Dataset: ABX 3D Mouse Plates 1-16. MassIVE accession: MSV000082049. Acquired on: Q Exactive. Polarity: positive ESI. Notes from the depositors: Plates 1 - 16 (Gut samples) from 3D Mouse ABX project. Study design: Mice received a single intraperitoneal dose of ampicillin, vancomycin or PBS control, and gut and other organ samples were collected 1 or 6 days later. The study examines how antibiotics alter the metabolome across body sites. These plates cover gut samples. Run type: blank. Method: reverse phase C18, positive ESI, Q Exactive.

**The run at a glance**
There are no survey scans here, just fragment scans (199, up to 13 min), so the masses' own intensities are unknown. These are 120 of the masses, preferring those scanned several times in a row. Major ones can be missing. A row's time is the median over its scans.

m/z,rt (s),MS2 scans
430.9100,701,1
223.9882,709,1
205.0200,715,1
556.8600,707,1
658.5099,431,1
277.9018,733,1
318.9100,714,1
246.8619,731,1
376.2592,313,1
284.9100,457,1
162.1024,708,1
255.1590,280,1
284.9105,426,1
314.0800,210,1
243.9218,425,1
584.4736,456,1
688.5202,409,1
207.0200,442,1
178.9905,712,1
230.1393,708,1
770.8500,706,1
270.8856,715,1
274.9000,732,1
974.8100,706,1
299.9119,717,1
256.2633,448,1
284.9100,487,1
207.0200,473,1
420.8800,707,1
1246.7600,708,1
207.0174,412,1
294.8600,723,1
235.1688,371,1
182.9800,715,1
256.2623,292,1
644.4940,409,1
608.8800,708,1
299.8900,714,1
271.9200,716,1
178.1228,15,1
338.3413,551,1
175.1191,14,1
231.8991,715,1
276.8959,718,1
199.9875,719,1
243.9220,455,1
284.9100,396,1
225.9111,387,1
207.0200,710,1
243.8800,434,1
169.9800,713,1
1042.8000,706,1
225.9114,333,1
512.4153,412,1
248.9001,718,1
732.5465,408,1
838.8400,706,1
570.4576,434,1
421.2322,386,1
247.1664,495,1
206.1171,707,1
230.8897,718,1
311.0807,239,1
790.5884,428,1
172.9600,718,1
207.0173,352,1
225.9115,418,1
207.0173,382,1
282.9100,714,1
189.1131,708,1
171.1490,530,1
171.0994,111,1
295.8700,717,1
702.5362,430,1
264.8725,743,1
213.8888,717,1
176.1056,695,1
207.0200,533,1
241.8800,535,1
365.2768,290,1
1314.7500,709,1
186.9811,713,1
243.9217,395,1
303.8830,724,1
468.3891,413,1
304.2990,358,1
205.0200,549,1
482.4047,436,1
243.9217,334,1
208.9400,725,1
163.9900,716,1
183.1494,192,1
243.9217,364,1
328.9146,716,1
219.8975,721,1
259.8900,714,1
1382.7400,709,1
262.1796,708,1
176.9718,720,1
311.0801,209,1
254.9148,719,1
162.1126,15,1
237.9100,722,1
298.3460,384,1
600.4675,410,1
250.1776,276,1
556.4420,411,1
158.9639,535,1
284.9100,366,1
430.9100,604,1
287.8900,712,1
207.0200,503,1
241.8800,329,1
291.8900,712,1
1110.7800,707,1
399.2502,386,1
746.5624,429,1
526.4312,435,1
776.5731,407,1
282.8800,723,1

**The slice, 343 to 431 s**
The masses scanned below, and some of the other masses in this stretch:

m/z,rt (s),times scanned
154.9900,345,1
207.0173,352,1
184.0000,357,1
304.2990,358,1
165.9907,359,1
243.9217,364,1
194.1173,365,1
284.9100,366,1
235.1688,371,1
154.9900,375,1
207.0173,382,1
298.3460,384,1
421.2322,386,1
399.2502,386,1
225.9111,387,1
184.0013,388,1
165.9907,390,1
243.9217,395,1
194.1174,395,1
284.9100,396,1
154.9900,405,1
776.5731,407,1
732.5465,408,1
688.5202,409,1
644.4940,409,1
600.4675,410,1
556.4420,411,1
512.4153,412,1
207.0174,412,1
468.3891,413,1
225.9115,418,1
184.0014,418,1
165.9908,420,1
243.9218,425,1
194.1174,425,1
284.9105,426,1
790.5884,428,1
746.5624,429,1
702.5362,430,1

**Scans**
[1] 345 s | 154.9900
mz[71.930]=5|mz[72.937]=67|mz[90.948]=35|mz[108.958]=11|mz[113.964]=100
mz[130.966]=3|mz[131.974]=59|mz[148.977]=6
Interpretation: Reads as inorganic or metal-containing ion. (p = 0.80)

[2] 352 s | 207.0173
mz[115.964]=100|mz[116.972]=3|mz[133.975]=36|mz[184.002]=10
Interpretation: Reads as inorganic or metal-containing ion. (p = 0.80)

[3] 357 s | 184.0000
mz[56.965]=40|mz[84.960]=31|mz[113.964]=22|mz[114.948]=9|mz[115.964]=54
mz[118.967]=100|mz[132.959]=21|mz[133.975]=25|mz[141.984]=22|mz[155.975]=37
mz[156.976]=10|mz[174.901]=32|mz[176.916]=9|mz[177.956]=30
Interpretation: Reads as inorganic or metal-containing ion. (p = 0.80)

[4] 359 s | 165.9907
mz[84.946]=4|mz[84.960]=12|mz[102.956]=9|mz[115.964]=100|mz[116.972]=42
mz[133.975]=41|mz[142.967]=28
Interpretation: Reads as inorganic or metal-containing ion. (p = 0.80)

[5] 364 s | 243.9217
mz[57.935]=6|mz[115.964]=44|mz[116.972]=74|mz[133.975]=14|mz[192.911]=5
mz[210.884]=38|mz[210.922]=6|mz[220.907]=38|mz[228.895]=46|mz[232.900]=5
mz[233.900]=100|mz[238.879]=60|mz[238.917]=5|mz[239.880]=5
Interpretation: Reads as inorganic or metal-containing ion. (p = 0.80)

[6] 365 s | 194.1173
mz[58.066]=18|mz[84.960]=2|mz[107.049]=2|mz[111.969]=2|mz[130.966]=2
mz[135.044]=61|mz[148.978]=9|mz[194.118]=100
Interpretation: Composition C11H16NO2+; not identified further. This scan alone may not settle the call. (p = 0.97).
Annotated peaks: 194.118 C11H16NO2+ (precursor); 135.044 C8H7O2+ (C3H9N lost); 58.066 C3H8N+ (C8H8O2 lost)
Candidates for C11H16NO2 [M]+, with the chance of each: (4-carboxyphenyl)methyl-trimethylazanium, C[N+](C)(C)Cc1ccc(C(=O)O)cc1 0.47; none of these 0.53

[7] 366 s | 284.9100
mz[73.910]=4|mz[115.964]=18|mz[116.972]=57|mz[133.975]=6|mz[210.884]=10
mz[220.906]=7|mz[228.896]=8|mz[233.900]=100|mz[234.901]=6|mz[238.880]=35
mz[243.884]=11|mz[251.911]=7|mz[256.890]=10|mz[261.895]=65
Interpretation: Reads as inorganic or metal-containing ion. (p = 0.80)

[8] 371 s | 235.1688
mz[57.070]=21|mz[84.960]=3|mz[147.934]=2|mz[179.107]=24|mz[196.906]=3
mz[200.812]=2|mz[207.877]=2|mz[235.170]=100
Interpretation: Likely 3,5-Ditert-butyl-4-hydroxybenzaldehyde, CC(C)(C)c1cc(C=O)cc(C(C)(C)C)c1O (C15H22O2, [M+H]+). (p = 0.76).
Annotated peaks: 235.170 C15H23O2+ (precursor); 179.107 C11H15O2+ from *c1cc(C=O)cc(C(C)(C)C)c1O; 57.070 C4H9+ from *C(C)(C)C
Candidates for C15H22O2 [M+H]+, with the chance of each: 3,5-Ditert-butyl-4-hydroxybenzaldehyde, CC(C)(C)c1cc(C=O)cc(C(C)(C)C)c1O 0.76; 3,5-Di-tert-butylsalicylaldehyde, CC(C)(C)c1cc(C=O)c(O)c(C(C)(C)C)c1 0.11; none of these 0.13

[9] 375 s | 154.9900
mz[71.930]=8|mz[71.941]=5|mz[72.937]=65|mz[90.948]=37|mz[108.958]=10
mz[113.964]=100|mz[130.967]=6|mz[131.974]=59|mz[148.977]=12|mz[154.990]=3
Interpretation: Reads as inorganic or metal-containing ion. (p = 0.80)

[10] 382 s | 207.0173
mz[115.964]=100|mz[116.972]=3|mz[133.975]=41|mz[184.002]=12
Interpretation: Reads as inorganic or metal-containing ion. (p = 0.80)

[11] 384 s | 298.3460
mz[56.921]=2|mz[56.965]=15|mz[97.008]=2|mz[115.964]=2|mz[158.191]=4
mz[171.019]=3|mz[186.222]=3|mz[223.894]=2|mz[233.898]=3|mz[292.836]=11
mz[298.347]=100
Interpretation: Ion formula probably C20H44N+. Possibly formed in the source.

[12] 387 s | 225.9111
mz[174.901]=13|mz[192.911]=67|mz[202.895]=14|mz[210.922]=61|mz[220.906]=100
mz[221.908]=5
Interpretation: Reads as inorganic or metal-containing ion. (p = 0.80)

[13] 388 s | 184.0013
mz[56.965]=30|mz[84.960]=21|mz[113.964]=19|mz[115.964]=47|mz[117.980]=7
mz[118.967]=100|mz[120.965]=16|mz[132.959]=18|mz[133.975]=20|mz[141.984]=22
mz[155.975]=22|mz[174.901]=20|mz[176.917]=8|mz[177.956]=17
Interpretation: Reads as inorganic or metal-containing ion. (p = 0.80)

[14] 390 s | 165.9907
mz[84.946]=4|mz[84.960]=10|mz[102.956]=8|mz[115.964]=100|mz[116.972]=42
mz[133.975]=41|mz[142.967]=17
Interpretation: Reads as inorganic or metal-containing ion. (p = 0.80)

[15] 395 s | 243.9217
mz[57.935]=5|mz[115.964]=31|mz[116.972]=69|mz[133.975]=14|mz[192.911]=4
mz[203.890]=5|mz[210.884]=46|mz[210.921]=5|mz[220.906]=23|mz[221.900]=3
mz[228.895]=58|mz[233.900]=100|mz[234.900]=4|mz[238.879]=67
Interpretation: Reads as inorganic or metal-containing ion. (p = 0.80)

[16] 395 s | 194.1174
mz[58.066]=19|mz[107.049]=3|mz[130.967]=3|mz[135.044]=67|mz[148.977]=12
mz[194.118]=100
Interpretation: Tentatively (4-carboxyphenyl)methyl-trimethylazanium, C[N+](C)(C)Cc1ccc(C(=O)O)cc1 (C11H16NO2, [M]+). (p = 0.56).
Annotated peaks: 194.118 C11H16NO2+ (precursor); 135.044 C8H7O2+ (C3H9N lost); 107.049 C7H7O+ (C4H9NO lost); 58.066 C3H8N+ (C8H8O2 lost)
Candidates for C11H16NO2 [M]+, with the chance of each: (4-carboxyphenyl)methyl-trimethylazanium, C[N+](C)(C)Cc1ccc(C(=O)O)cc1 0.56; (3-carboxyphenyl)methyl-trimethylazanium, C[N+](C)(C)Cc1cccc(C(=O)O)c1 0.06; none of these 0.38

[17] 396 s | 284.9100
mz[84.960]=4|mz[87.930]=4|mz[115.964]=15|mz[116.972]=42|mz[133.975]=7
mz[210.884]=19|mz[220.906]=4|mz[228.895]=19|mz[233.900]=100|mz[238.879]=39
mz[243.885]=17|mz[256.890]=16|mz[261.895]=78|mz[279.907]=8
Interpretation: Reads as inorganic or metal-containing ion. (p = 0.80)

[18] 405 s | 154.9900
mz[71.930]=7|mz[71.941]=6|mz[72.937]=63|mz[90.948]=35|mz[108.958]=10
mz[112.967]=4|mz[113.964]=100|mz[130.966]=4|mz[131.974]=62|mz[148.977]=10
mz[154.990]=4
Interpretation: Reads as inorganic or metal-containing ion. (p = 0.80)

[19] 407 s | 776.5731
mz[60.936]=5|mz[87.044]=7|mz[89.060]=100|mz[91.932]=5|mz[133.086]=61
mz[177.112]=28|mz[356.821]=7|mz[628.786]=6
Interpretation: Ion formula probably C38H82NO14+. (p = 0.50). Class: Organooxygen compounds.
Annotated peaks: 177.112 C8H17O4+; 133.086 C6H13O3+; 89.060 C4H9O2+; 87.044 C4H7O2+
Candidates for C38H78O14 [M+NH4]+, with the chance of each: CCCCCCCCCCCCOCCOCCOCCOCCOCCOCCOCCOCCOCCOCCOCCOCCOCCO 0.42; none of these 0.58

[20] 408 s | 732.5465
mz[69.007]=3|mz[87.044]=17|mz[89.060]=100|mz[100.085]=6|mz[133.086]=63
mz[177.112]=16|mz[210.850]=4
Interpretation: Tentatively CCCCCCCCCCCCOCCOCCOCCOCCOCCOCCOCCOCCOCCOCCOCCOCCO or a related isomer (C36H74O13, [M+NH4]+). (p = 0.59). Class: Organooxygen compounds.
Annotated peaks: 177.112 C8H17O4+; 133.086 C6H13O3+; 89.060 C4H9O2+; 87.044 C4H7O2+

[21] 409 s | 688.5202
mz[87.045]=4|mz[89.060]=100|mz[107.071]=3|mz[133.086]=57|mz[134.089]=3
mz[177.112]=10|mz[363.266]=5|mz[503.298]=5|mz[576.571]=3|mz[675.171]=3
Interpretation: Ion C34H74NO12+, likely [M+NH4]+ of C34H70O12; structure open. (p = 0.87). Class: Organooxygen compounds.
Annotated peaks: 177.112 C8H17O4+; 133.086 C6H13O3+; 89.060 C4H9O2+; 87.045 C4H7O2+
Candidates for C34H70O12 [M+NH4]+, with the chance of each: CCCCCCCCCCCCOCCOCCOCCOCCOCCOCCOCCOCCOCCOCCOCCO 0.36; CCCCCCCCCCC(C)OCCOCCOCCOCCOCCOCCOCCOCCOCCOCCOCCO (in silico) 0.04; none of these 0.60

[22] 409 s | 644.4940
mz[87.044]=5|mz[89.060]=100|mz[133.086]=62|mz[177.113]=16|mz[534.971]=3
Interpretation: Ion C32H70NO11+, likely [M+NH4]+ of C32H66O11; structure open. (p = 0.88). Class: Organooxygen compounds.
Annotated peaks: 177.113 C8H17O4+; 133.086 C6H13O3+; 89.060 C4H9O2+; 87.044 C4H7O2+
Candidates for C32H66O11 [M+NH4]+, with the chance of each: CCCCCCCCCCCCOCCOCCOCCOCCOCCOCCOCCOCCOCCOCCO 0.37; CC(C)CC(C)CC(CC(C)C)OCCOCCOCCOCCOCCOCCOCCOCCOCCOCCO 0.06; CCCCCCCCCCC(C)OCCOCCOCCOCCOCCOCCOCCOCCOCCOCCO (in silico) 0.04; none of these 0.53

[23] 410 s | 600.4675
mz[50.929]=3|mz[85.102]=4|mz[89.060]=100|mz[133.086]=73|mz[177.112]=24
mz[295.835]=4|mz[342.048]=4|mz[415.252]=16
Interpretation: Likely Polidocanol, CCCCCCCCCCCCOCCOCCOCCOCCOCCOCCOCCOCCOCCO or a close isomer (C30H62O10, [M+NH4]+). (p = 0.85). Class: Organooxygen compounds.
Annotated peaks: 415.252 C18H39O10+ (C12H27N lost); 177.112 C8H17O4+; 133.086 C6H13O3+; 89.060 C4H9O2+

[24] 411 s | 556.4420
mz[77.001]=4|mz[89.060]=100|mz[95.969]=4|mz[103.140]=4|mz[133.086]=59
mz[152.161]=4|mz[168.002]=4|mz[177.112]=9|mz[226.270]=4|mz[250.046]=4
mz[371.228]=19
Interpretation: Likely Octaethylene glycol monododecyl ether, CCCCCCCCCCCCOCCOCCOCCOCCOCCOCCOCCOCCO or a close isomer (C28H58O9, [M+NH4]+). (p = 0.74). Class: Organooxygen compounds.
Annotated peaks: 371.228 C16H35O9+ (C12H27N lost); 177.112 C8H17O4+; 133.086 C6H13O3+; 89.060 C4H9O2+

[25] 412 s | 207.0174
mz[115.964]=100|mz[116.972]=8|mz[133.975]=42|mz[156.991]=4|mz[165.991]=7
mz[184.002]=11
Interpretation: Reads as inorganic or metal-containing ion. This scan alone may not settle the call. (p = 0.78)

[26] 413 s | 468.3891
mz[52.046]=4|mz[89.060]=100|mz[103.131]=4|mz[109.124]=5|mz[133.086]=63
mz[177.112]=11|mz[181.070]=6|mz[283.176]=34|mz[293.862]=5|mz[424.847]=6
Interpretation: Ion C24H54NO7+, likely [M+NH4]+ of C24H50O7; structure open. (p = 0.88). Class: Organooxygen compounds.
Annotated peaks: 283.176 C12H27O7+ (C12H27N lost)
Candidates for C24H50O7 [M+NH4]+, with the chance of each: Hexaethylene glycol monododecyl ether, CCCCCCCCCCCCOCCOCCOCCOCCOCCOCCO 0.15; CCCCCCCCCCC(C)OCCOCCOCCOCCOCCOCCO (in silico) 0.05; CCCCCCCC(CCCC)OCCOCCOCCOCCOCCOCCO 0.04; none of these 0.76

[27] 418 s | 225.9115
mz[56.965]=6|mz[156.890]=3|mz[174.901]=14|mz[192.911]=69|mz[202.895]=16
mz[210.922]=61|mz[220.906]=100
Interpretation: Reads as inorganic or metal-containing ion. (p = 0.80)

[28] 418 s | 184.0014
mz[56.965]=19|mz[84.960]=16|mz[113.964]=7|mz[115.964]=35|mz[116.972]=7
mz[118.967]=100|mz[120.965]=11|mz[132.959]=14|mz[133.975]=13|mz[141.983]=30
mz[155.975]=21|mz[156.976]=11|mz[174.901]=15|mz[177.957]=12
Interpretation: Reads as inorganic or metal-containing ion. (p = 0.80)

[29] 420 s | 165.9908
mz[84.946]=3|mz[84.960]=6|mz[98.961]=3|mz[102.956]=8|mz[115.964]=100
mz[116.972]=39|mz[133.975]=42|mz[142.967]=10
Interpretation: Reads as inorganic or metal-containing ion. (p = 0.80)

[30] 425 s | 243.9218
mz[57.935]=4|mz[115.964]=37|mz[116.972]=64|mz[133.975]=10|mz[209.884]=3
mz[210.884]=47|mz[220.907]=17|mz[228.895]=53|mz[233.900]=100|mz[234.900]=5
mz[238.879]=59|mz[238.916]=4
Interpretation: Reads as inorganic or metal-containing ion. (p = 0.80)

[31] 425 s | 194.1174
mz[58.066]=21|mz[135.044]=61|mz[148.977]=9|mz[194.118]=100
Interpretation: Tentatively (4-carboxyphenyl)methyl-trimethylazanium, C[N+](C)(C)Cc1ccc(C(=O)O)cc1 (C11H16NO2, [M]+). (p = 0.57).
Annotated peaks: 194.118 C11H16NO2+ (precursor); 135.044 C8H7O2+ (C3H9N lost); 58.066 C3H8N+ (C8H8O2 lost)
Candidates for C11H16NO2 [M]+, with the chance of each: (4-carboxyphenyl)methyl-trimethylazanium, C[N+](C)(C)Cc1ccc(C(=O)O)cc1 0.57; (3-carboxyphenyl)methyl-trimethylazanium, C[N+](C)(C)Cc1cccc(C(=O)O)c1 0.06; none of these 0.37

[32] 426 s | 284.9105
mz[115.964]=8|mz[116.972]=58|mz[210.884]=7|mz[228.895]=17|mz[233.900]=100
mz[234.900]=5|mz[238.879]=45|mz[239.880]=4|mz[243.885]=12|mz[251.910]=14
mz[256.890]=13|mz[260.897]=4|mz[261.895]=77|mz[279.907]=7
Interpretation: Reads as inorganic or metal-containing ion. (p = 0.80)

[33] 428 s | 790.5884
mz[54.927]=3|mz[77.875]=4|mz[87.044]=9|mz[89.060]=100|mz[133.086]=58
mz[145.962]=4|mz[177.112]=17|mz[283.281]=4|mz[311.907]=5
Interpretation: Ion formula probably C39H84NO14+. (p = 0.58).
Annotated peaks: 177.112 C8H17O4+; 133.086 C6H13O3+; 89.060 C4H9O2+; 87.044 C4H7O2+
Candidates for C39H80O14 [M+NH4]+, with the chance of each: CCCCCCCCCCCCCOCCOCCOCCOCCOCCOCCOCCOCCOCCOCCOCCOCCOCCO 0.47; none of these 0.53

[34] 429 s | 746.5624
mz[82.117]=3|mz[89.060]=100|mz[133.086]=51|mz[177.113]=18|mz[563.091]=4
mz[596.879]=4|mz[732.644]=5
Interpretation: Ion C37H80NO13+, likely [M+NH4]+ of C37H76O13; structure open. (p = 0.88). Class: Organooxygen compounds.
Annotated peaks: 177.113 C8H17O4+; 133.086 C6H13O3+; 89.060 C4H9O2+
Candidates for C37H76O13 [M+NH4]+, with the chance of each: CCCCCCCCCCCCCOCCOCCOCCOCCOCCOCCOCCOCCOCCOCCOCCOCCO 0.46; CC(C)CCCCCCCCCCOCCOCCOCCOCCOCCOCCOCCOCCOCCOCCOCCOCCO 0.04; none of these 0.50

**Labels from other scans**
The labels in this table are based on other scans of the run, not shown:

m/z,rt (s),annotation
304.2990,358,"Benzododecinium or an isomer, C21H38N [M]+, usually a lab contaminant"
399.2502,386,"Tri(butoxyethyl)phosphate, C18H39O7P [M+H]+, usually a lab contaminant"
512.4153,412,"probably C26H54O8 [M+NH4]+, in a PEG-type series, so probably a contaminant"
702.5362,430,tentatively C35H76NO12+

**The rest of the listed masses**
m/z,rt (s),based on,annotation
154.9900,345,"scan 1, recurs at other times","probably an inorganic or metal-containing ion (perhaps background, or a peak's tail)"
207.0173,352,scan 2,probably an inorganic or metal-containing ion
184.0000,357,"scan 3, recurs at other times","probably an inorganic or metal-containing ion (perhaps background, or a peak's tail)"
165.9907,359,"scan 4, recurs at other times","probably an inorganic or metal-containing ion (perhaps background, or a peak's tail)"
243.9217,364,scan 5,probably an inorganic or metal-containing ion
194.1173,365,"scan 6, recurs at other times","probably C11H16NO2+ (perhaps background, or a peak's tail)"
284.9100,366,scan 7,probably an inorganic or metal-containing ion
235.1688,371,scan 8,"likely 3,5-Ditert-butyl-4-hydroxybenzaldehyde, C15H22O2 [M+H]+, usually a lab contaminant"
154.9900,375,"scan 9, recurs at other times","probably an inorganic or metal-containing ion (perhaps background, or a peak's tail)"
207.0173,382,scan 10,probably an inorganic or metal-containing ion
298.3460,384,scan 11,tentatively C20H44N+
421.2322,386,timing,"probably [M+Na]+ of the molecule that gives 399.2502 (Tri(butoxyethyl)phosphate), usually a lab contaminant"
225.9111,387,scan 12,probably an inorganic or metal-containing ion
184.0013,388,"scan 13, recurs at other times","probably an inorganic or metal-containing ion (perhaps background, or a peak's tail)"
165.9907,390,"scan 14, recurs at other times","probably an inorganic or metal-containing ion (perhaps background, or a peak's tail)"
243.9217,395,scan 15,probably an inorganic or metal-containing ion
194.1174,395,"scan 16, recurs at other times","tentatively (4-carboxyphenyl)methyl-trimethylazanium, C11H16NO2 [M]+, usually a lab contaminant (perhaps background, or a peak's tail)"
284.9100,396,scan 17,probably an inorganic or metal-containing ion
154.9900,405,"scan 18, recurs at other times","probably an inorganic or metal-containing ion (perhaps background, or a peak's tail)"
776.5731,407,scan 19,"tentatively C38H82NO14+, in a PEG-type series, so probably a contaminant"
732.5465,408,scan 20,"tentatively CCCCCCCCCCCCOCCOCCOCCOCCOCCOCCOCCOCCOCCOCCOCCOCCO or an isomer, C36H74O13 [M+NH4]+, usually a lab contaminant"
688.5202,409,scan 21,"probably C34H70O12 [M+NH4]+, in a PEG-type series, so probably a contaminant"
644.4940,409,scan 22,"probably C32H66O11 [M+NH4]+, in a PEG-type series, so probably a contaminant"
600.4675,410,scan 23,"likely Polidocanol or an isomer, C30H62O10 [M+NH4]+, usually a lab contaminant"
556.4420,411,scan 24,"likely Octaethylene glycol monododecyl ether or an isomer, C28H58O9 [M+NH4]+, usually a lab contaminant"
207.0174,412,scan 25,probably an inorganic or metal-containing ion
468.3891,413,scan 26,"probably C24H50O7 [M+NH4]+, in a PEG-type series, so probably a contaminant"
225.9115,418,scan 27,probably an inorganic or metal-containing ion
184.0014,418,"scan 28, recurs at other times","probably an inorganic or metal-containing ion (perhaps background, or a peak's tail)"
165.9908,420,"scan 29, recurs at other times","probably an inorganic or metal-containing ion (perhaps background, or a peak's tail)"
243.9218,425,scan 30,probably an inorganic or metal-containing ion
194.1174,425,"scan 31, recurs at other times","tentatively (4-carboxyphenyl)methyl-trimethylazanium, C11H16NO2 [M]+, usually a lab contaminant (perhaps background, or a peak's tail)"
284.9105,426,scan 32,probably an inorganic or metal-containing ion
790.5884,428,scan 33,tentatively C39H84NO14+
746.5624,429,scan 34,probably C37H76O13 [M+NH4]+

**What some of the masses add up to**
- At 386 s, 2 masses probably come from one molecule, Tri(butoxyethyl)phosphate (C18H39O7P), usually a lab contaminant: 399.2502 [M+H]+ and 421.2322 [M+Na]+.